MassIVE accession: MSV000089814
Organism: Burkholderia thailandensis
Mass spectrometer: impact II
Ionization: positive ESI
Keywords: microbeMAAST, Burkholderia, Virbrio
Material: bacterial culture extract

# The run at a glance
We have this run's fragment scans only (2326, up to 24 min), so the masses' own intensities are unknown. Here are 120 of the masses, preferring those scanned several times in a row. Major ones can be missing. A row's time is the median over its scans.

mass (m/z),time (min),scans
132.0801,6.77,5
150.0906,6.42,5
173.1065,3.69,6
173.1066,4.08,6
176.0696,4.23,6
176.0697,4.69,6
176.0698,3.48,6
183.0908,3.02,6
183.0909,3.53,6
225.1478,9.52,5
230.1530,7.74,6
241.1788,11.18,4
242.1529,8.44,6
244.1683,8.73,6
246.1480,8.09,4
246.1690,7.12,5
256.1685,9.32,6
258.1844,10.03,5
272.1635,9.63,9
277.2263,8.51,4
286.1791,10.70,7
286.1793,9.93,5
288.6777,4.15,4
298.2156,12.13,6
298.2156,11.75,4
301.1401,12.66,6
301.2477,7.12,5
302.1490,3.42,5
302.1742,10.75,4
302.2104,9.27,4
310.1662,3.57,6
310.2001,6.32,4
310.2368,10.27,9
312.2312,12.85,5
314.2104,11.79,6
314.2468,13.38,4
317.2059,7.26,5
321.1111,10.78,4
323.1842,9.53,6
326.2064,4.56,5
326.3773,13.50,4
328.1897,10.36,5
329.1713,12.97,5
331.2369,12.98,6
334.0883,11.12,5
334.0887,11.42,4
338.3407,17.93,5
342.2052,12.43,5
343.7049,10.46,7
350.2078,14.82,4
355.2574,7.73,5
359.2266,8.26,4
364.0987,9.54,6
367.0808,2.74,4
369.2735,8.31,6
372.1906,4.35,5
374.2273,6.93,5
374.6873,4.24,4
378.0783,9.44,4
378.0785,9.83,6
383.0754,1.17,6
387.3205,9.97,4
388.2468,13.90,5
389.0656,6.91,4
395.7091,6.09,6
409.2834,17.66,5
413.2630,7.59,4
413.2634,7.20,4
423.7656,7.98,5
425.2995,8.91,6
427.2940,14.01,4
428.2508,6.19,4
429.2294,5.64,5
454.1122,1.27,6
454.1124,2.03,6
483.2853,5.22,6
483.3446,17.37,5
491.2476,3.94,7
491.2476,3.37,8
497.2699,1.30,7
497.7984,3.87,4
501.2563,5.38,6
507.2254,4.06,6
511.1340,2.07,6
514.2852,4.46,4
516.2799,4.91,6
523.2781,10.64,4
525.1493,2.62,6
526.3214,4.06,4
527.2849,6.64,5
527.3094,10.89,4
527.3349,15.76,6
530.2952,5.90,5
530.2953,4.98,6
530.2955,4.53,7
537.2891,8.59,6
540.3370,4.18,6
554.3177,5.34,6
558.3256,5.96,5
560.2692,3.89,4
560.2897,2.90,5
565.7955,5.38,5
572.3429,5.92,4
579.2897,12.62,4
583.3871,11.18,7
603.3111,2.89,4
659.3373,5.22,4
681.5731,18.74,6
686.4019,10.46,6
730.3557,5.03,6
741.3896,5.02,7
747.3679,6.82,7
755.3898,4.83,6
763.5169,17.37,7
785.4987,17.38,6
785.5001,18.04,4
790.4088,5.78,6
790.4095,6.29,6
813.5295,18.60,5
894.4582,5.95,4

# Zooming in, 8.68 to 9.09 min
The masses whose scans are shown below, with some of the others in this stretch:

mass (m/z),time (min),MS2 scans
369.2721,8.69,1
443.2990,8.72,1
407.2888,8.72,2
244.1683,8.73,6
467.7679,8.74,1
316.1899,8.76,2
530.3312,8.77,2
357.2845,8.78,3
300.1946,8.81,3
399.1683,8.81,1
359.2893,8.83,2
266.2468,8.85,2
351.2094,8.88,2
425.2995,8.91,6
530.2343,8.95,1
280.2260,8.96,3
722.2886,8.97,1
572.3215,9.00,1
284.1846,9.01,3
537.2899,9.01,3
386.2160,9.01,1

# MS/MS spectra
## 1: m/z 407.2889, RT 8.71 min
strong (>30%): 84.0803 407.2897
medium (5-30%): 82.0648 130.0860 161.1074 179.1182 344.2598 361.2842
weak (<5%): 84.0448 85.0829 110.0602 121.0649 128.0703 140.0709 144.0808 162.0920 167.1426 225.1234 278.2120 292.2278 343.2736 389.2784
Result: C23H39N2O4+; most likely C23H38N2O4 as [M+H]+. No structure assigned.
Peak formulas, by exact mass: 82.0648 C5H8N+; 84.0803 C5H10N+; 110.0602 C6H8NO+; 128.0703 C6H10NO2+; 130.0860 C6H12NO2+; 144.0808 C10H10N+; 161.1074 C10H13N2+; 162.0920 C10H12NO+; 167.1426 C11H19O+; 179.1182 C10H15N2O+; 278.2120 C17H28NO2+; 292.2278 C18H30NO2+; 361.2842 C22H37N2O2+ (CH2O2 lost); 389.2784 C23H37N2O3+ (H2O lost); 407.2897 C23H39N2O4+ (precursor)

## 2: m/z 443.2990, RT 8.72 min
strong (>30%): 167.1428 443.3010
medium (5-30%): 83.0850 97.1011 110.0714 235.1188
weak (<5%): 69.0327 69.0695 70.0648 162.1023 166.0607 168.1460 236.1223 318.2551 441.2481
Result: Ion formula probably C25H39N4O3+.
Peak formulas, by exact mass: 69.0695 C5H9+; 70.0648 C4H8N+; 83.0850 C6H11+; 97.1011 C7H13+; 110.0714 C5H8N3+; 167.1428 C11H19O+; 235.1188 C11H15N4O2+; 443.3010 C25H39N4O3+ (precursor)

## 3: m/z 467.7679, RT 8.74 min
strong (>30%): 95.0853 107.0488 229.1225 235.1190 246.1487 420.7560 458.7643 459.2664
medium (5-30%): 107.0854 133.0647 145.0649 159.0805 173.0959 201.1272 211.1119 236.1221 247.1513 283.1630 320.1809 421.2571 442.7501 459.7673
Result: Small ions: 107.0854 C8H11+, 107.0488 C7H7O+, 95.0853 C7H11+.

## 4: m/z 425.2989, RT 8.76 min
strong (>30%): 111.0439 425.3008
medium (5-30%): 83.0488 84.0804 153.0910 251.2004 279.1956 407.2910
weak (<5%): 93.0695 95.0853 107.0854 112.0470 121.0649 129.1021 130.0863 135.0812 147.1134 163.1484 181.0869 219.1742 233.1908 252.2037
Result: Ion formula probably C23H41N2O5+.
Peak formulas, by exact mass: 83.0488 C5H7O+; 84.0804 C5H10N+; 93.0695 C7H9+; 107.0854 C8H11+; 111.0439 C6H7O2+; 130.0863 C6H12NO2+; 153.0910 C9H13O2+; 163.1484 C12H19+; 251.2004 C16H27O2+; 279.1956 C17H27O3+; 407.2910 C23H39N2O4+ (H2O lost); 425.3008 C23H41N2O5+ (precursor)

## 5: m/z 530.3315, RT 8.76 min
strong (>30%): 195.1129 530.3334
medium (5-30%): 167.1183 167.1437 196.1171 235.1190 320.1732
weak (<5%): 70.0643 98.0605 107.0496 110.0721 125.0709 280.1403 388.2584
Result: Tentative formulas, best first: C28H44N5O5+ 0.12. Small ions: 167.1183 C9H15N2O+.

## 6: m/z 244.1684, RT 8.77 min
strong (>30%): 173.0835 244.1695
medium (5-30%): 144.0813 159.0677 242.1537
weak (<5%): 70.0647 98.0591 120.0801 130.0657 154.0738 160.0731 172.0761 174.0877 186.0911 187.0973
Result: C16H22NO+; most likely C16H21NO as [M+H]+. No structure assigned. Class: Quinolines and derivatives.
Ranked candidates for C16H21NO [M+H]+: 2-hexyl-1-methylquinolin-4-one, CCCCCCc1cc(=O)c2ccccc2n1C 0.17; 3-hexyl-2-methyl-1H-quinolin-4-one, CCCCCCc1c(C)[nH]c2ccccc2c1=O 0.06; 2-hexyl-3-methyl-1H-quinolin-4-one, CCCCCCc1[nH]c2ccccc2c(=O)c1C (in silico) 0.06; something else 0.71
Peak formulas, by exact mass: 120.0801 C8H10N+; 130.0657 C9H8N+; 144.0813 C10H10N+; 159.0677 C10H9NO+•; 172.0761 C11H10NO+ (C5H12 lost); 173.0835 C11H11NO+•; 186.0911 C12H12NO+ (C4H10 lost); 244.1695 C16H22NO+ (precursor)

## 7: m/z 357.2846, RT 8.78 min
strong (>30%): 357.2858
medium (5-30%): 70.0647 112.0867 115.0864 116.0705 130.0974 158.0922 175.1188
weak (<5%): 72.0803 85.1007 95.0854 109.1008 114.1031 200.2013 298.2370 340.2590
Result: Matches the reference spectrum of Arg-C12:0. Formula C18H36N4O3, ion [M+H]+, structure CCCCCCCCCCCC(=O)NC(CCCN=C(N)N)C(=O)O. The spectrum does not place double bonds or branches. (Organic acids and derivatives / Carboxylic acids and derivatives).
Peak formulas, by exact mass: 70.0647 C4H8N+; 72.0803 C4H10N+; 85.1007 C6H13+; 95.0854 C7H11+; 109.1008 C8H13+; 112.0867 C5H10N3+; 114.1031 C5H12N3+; 115.0864 C5H11N2O+; 116.0705 C5H10NO2+; 130.0974 C5H12N3O+; 158.0922 C6H12N3O2+; 175.1188 C6H15N4O2+; 200.2013 C12H26NO+; 298.2370 C17H32NO3+ (CH5N3 lost); 340.2590 C18H34N3O3+ (NH3 lost); 357.2858 C18H37N4O3+ (precursor)

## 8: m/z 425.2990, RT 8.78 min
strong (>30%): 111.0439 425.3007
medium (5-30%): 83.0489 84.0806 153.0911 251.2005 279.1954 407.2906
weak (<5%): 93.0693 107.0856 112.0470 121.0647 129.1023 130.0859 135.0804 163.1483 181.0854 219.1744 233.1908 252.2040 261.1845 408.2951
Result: Ion formula probably C23H41N2O5+.
Peak formulas, by exact mass: 83.0489 C5H7O+; 84.0806 C5H10N+; 107.0856 C8H11+; 111.0439 C6H7O2+; 121.0647 C8H9O+; 129.1023 C6H13N2O+; 130.0859 C6H12NO2+; 153.0911 C9H13O2+; 163.1483 C12H19+; 181.0854 C10H13O3+; 219.1744 C15H23O+; 251.2005 C16H27O2+; 279.1954 C17H27O3+; 407.2906 C23H39N2O4+ (H2O lost); 425.3007 C23H41N2O5+ (precursor)

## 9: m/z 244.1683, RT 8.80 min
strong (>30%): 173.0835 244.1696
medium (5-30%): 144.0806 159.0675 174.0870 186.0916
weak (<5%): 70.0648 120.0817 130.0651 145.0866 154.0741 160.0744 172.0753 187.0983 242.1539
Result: C16H22NO+; most likely C16H21NO as [M+H]+. No structure assigned. Class: Quinolines and derivatives.
Ranked candidates for C16H21NO [M+H]+: 2-hexyl-1-methylquinolin-4-one, CCCCCCc1cc(=O)c2ccccc2n1C 0.17; 3-hexyl-2-methyl-1H-quinolin-4-one, CCCCCCc1c(C)[nH]c2ccccc2c1=O 0.06; 2-hexyl-3-methyl-1H-quinolin-4-one, CCCCCCc1[nH]c2ccccc2c(=O)c1C (in silico) 0.06; something else 0.71
Peak formulas, by exact mass: 144.0806 C10H10N+; 159.0675 C10H9NO+•; 172.0753 C11H10NO+ (C5H12 lost); 173.0835 C11H11NO+•; 186.0916 C12H12NO+ (C4H10 lost); 244.1696 C16H22NO+ (precursor)

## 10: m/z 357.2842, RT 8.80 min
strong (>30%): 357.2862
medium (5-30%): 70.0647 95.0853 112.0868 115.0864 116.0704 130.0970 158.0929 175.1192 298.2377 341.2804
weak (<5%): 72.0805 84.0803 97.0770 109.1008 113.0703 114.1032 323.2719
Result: Level 3: C18H36N4O3 | [M+H]+ | Arg-C12:0 or isomer | CCCCCCCCCCCC(=O)NC(CCCN=C(N)N)C(=O)O Chain, branch and double-bond positions are not determined. Compound class: Organic acids and derivatives > Carboxylic acids and derivatives.
Peak formulas, by exact mass: 70.0647 C4H8N+; 72.0805 C4H10N+; 95.0853 C7H11+; 109.1008 C8H13+; 112.0868 C5H10N3+; 113.0703 C5H9N2O+; 114.1032 C5H12N3+; 115.0864 C5H11N2O+; 116.0704 C5H10NO2+; 130.0970 C5H12N3O+; 158.0929 C6H12N3O2+; 175.1192 C6H15N4O2+; 298.2377 C17H32NO3+ (CH5N3 lost); 357.2862 C18H37N4O3+ (precursor)

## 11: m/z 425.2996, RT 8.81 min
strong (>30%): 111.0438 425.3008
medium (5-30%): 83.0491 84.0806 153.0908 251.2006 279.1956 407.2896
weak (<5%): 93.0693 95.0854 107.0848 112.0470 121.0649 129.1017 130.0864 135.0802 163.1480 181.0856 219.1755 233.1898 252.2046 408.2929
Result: Ion formula probably C23H41N2O5+.
Peak formulas, by exact mass: 83.0491 C5H7O+; 84.0806 C5H10N+; 93.0693 C7H9+; 107.0848 C8H11+; 111.0438 C6H7O2+; 130.0864 C6H12NO2+; 135.0802 C9H11O+; 153.0908 C9H13O2+; 163.1480 C12H19+; 233.1898 C16H25O+; 251.2006 C16H27O2+; 279.1956 C17H27O3+; 407.2896 C23H39N2O4+ (H2O lost); 425.3008 C23H41N2O5+ (precursor)

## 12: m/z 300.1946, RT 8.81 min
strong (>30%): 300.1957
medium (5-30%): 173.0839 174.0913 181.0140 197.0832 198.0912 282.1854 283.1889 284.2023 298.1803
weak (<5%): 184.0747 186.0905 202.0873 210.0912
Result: C19H26NO2+; most likely C19H25NO2 as [M+H]+. No structure assigned. Class: Quinolines and derivatives.
Ranked candidates for C19H25NO2 [M+H]+: CCCCCCC=CCc1c(C)c(O)c2ccccc2[n+]1[O-] 0.15; 2-[(E)-1-hydroxynon-2-enyl]-3-methyl-1H-quinolin-4-one, CCCCCCC=CC(O)c1[nH]c2ccccc2c(=O)c1C 0.06; CCCCCCC1OC1Cc1[nH]c2ccccc2c(=O)c1C (in silico) 0.03; CCCCCCCC(=O)Cc1[nH]c2ccccc2c(=O)c1C (in silico) 0.03; something else 0.73
Peak formulas, by exact mass: 173.0839 C11H11NO+•; 174.0913 C11H12NO+; 184.0747 C12H10NO+; 186.0905 C12H12NO+; 197.0832 C13H11NO+•; 198.0912 C13H12NO+; 282.1854 C19H24NO+ (H2O lost); 300.1957 C19H26NO2+ (precursor)

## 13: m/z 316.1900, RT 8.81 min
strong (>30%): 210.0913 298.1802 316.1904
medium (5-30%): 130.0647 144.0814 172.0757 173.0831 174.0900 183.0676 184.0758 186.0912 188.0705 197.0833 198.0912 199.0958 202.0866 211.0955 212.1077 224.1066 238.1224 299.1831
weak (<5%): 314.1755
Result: C19H26NO3+; most likely C19H25NO3 as [M+H]+. No structure assigned.
Peak formulas, by exact mass: 130.0647 C9H8N+; 144.0814 C10H10N+; 172.0757 C11H10NO+; 173.0831 C11H11NO+•; 184.0758 C12H10NO+; 186.0912 C12H12NO+; 188.0705 C11H10NO2+; 198.0912 C13H12NO+; 202.0866 C12H12NO2+; 212.1077 C14H14NO+; 238.1224 C16H16NO+; 298.1802 C19H24NO2+ (H2O lost); 316.1904 C19H26NO3+ (precursor)

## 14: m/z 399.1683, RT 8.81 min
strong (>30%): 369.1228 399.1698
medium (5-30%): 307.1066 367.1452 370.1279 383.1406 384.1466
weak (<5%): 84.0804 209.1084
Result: C25H23N2O3+; most likely C25H22N2O3 as [M+H]+. No structure assigned.
Ranked candidates for C25H22N2O3 [M+H]+: COc1ccc2c(c1OC)C(=O)N1c3ccccc3N=C(c3ccc(C)cc3)CC21 0.07; COc1ccc2c(c1OC)C(=O)N1c3ccc(C)cc3N=C(c3ccccc3)CC21 0.06; something else 0.87
Peak formulas, by exact mass: 84.0804 C5H10N+; 307.1066 C18H15N2O3+ (C7H8 lost); 369.1228 C23H17N2O3+ (C2H6 lost); 384.1466 C24H20N2O3+•; 399.1698 C25H23N2O3+ (precursor)

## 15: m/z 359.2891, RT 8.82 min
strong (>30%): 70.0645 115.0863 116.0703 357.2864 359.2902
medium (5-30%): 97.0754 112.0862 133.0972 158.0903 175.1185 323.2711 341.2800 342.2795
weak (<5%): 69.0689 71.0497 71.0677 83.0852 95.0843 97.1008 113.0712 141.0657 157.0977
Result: [M+H]+ of C19H38N2O4; probably 3-hydroxytetradecanoyl ornithine, CCCCCCCCCCCC(O)CC(=O)NC(CCCN)C(=O)O or a near isomer. Class: Carboxylic acids and derivatives.
Peak formulas, by exact mass: 70.0645 C4H8N+; 97.0754 C5H9N2+; 115.0863 C5H11N2O+; 116.0703 C5H10NO2+; 133.0972 C5H13N2O2+; 141.0657 C6H9N2O2+; 341.2800 C19H37N2O3+ (H2O lost)

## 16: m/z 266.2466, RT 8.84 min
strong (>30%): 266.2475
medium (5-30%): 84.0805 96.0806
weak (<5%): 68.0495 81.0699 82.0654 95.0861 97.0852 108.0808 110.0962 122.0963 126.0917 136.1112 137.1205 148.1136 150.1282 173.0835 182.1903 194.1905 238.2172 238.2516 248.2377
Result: The ion is C17H32NO+. A better scan would help confirm this.
Peak formulas, by exact mass: 68.0495 C4H6N+; 81.0699 C6H9+; 82.0654 C5H8N+; 84.0805 C5H10N+; 95.0861 C7H11+; 96.0806 C6H10N+; 108.0808 C7H10N+; 110.0962 C7H12N+; 122.0963 C8H12N+; 126.0917 C7H12NO+; 136.1112 C9H14N+; 150.1282 C10H16N+; 182.1903 C12H24N+ (C5H8O lost); 194.1905 C13H24N+ (C4H8O lost); 238.2172 C15H28NO+ (C2H4 lost); 248.2377 C17H30N+ (H2O lost); 266.2475 C17H32NO+ (precursor)

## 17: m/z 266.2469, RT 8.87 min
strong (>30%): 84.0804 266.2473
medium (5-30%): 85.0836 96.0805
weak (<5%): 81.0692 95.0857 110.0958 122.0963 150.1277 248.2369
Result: The ion is C17H32NO+.
Peak formulas, by exact mass: 84.0804 C5H10N+; 96.0805 C6H10N+; 248.2369 C17H30N+ (H2O lost); 266.2473 C17H32NO+ (precursor)

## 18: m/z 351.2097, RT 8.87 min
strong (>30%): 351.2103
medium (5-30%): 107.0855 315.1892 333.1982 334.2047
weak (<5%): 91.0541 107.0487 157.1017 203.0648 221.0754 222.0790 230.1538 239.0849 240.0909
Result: Tentative formulas, best first: C19H31N2O2S+ 0.41. Losses from the precursor: 2 H2O to 315.1892. Small ions: 107.0855 C8H11+, 107.0487 C7H7O+, 91.0541 C7H7+.

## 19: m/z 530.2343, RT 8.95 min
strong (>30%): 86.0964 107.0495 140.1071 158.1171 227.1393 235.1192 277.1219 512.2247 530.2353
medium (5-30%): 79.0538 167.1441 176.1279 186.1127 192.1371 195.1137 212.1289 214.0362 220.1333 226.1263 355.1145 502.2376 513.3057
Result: Losses from the precursor: H2O to 512.2247. Small ions: 158.1171 C8H16NO2+, 140.1071 C8H14NO+, 107.0495 C7H7O+, 86.0964 C5H12N+, 79.0538 C6H7+.

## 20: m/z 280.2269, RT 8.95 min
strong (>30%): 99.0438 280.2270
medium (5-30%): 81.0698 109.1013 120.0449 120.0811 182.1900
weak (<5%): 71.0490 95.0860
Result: The ion is C17H30NO2+.
Peak formulas, by exact mass: 71.0490 C4H7O+; 81.0698 C6H9+; 95.0860 C7H11+; 99.0438 C5H7O2+; 109.1013 C8H13+; 120.0449 C7H6NO+; 120.0811 C8H10N+; 182.1900 C12H24N+ (C5H6O2 lost); 280.2270 C17H30NO2+ (precursor)

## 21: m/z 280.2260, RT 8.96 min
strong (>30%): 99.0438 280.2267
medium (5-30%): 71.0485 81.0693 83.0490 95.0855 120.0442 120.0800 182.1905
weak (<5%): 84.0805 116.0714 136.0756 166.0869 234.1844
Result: The ion is C17H30NO2+.
Peak formulas, by exact mass: 71.0485 C4H7O+; 81.0693 C6H9+; 83.0490 C5H7O+; 84.0805 C5H10N+; 95.0855 C7H11+; 99.0438 C5H7O2+; 116.0714 C5H10NO2+; 120.0442 C7H6NO+; 120.0800 C8H10N+; 136.0756 C8H10NO+; 166.0869 C9H12NO2+; 182.1905 C12H24N+ (C5H6O2 lost); 234.1844 C15H24NO+ (C2H6O lost); 280.2267 C17H30NO2+ (precursor)

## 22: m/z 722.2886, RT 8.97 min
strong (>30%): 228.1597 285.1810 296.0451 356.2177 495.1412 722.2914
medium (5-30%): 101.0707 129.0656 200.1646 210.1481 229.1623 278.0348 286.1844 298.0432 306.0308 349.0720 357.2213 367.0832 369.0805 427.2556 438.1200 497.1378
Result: Small ions: 129.0656 C5H9N2O2+, 101.0707 C4H9N2O+.

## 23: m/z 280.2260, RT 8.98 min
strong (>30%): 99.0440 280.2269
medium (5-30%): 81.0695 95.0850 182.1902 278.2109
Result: C17H30NO2+; most likely C17H29NO2 as [M+H]+. No structure assigned.
Ranked candidates for C17H29NO2 [M+H]+: CCCN(CC1C2CCC(C2)C1C)C(=O)CCC(C)=O 0.35; C=CC(=O)OCCN1C2CCCCC2C(C)CC1(C)C 0.04; something else 0.61
Peak formulas, by exact mass: 81.0695 C6H9+; 95.0850 C7H11+; 99.0440 C5H7O2+; 182.1902 C12H24N+ (C5H6O2 lost); 280.2269 C17H30NO2+ (precursor)

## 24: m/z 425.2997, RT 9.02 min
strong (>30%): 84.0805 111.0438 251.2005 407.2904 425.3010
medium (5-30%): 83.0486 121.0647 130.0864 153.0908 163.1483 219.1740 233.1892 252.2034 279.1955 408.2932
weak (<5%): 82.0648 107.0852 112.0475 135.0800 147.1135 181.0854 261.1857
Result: Ion formula probably C23H41N2O5+.
Peak formulas, by exact mass: 82.0648 C5H8N+; 83.0486 C5H7O+; 84.0805 C5H10N+; 107.0852 C8H11+; 111.0438 C6H7O2+; 121.0647 C8H9O+; 130.0864 C6H12NO2+; 135.0800 C9H11O+; 147.1135 C6H15N2O2+; 153.0908 C9H13O2+; 163.1483 C12H19+; 181.0854 C10H13O3+; 219.1740 C15H23O+; 233.1892 C16H25O+; 251.2005 C16H27O2+; 279.1955 C17H27O3+; 407.2904 C23H39N2O4+ (H2O lost); 425.3010 C23H41N2O5+ (precursor)

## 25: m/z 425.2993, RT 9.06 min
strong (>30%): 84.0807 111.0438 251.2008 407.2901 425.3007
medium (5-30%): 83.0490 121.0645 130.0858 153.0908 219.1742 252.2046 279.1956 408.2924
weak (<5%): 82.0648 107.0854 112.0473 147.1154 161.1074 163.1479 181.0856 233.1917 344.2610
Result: Ion formula probably C23H41N2O5+.
Peak formulas, by exact mass: 82.0648 C5H8N+; 83.0490 C5H7O+; 84.0807 C5H10N+; 107.0854 C8H11+; 111.0438 C6H7O2+; 121.0645 C8H9O+; 130.0858 C6H12NO2+; 153.0908 C9H13O2+; 161.1074 C10H13N2+; 163.1479 C12H19+; 181.0856 C10H13O3+; 219.1742 C15H23O+; 251.2008 C16H27O2+; 279.1956 C17H27O3+; 407.2901 C23H39N2O4+ (H2O lost); 425.3007 C23H41N2O5+ (precursor)

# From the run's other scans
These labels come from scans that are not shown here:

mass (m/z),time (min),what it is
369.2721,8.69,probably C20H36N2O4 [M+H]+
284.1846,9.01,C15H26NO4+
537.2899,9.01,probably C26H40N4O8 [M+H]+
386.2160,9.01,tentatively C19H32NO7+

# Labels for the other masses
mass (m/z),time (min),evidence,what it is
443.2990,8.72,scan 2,tentatively C25H39N4O3+
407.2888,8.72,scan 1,probably C23H38N2O4 [M+H]+
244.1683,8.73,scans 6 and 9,probably C16H21NO [M+H]+
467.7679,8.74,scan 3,unassigned
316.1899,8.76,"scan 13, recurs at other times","probably C19H25NO3 [M+H]+ (perhaps background, or a peak's tail)"
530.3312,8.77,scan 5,unassigned
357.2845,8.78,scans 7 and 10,"putatively Arg-C12:0 or an isomer, C18H36N4O3 [M+H]+"
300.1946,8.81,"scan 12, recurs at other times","probably C19H25NO2 [M+H]+ (perhaps background, or a peak's tail)"
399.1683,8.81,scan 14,probably C25H22N2O3 [M+H]+
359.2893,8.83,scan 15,"likely 3-hydroxytetradecanoyl ornithine or an isomer, C19H38N2O4 [M+H]+"
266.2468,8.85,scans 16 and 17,probably C17H32NO+
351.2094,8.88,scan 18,unassigned
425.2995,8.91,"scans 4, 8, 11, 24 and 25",tentatively C23H41N2O5+
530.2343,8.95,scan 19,unassigned
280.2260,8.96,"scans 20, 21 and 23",probably C17H29NO2 [M+H]+
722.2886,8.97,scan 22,unassigned
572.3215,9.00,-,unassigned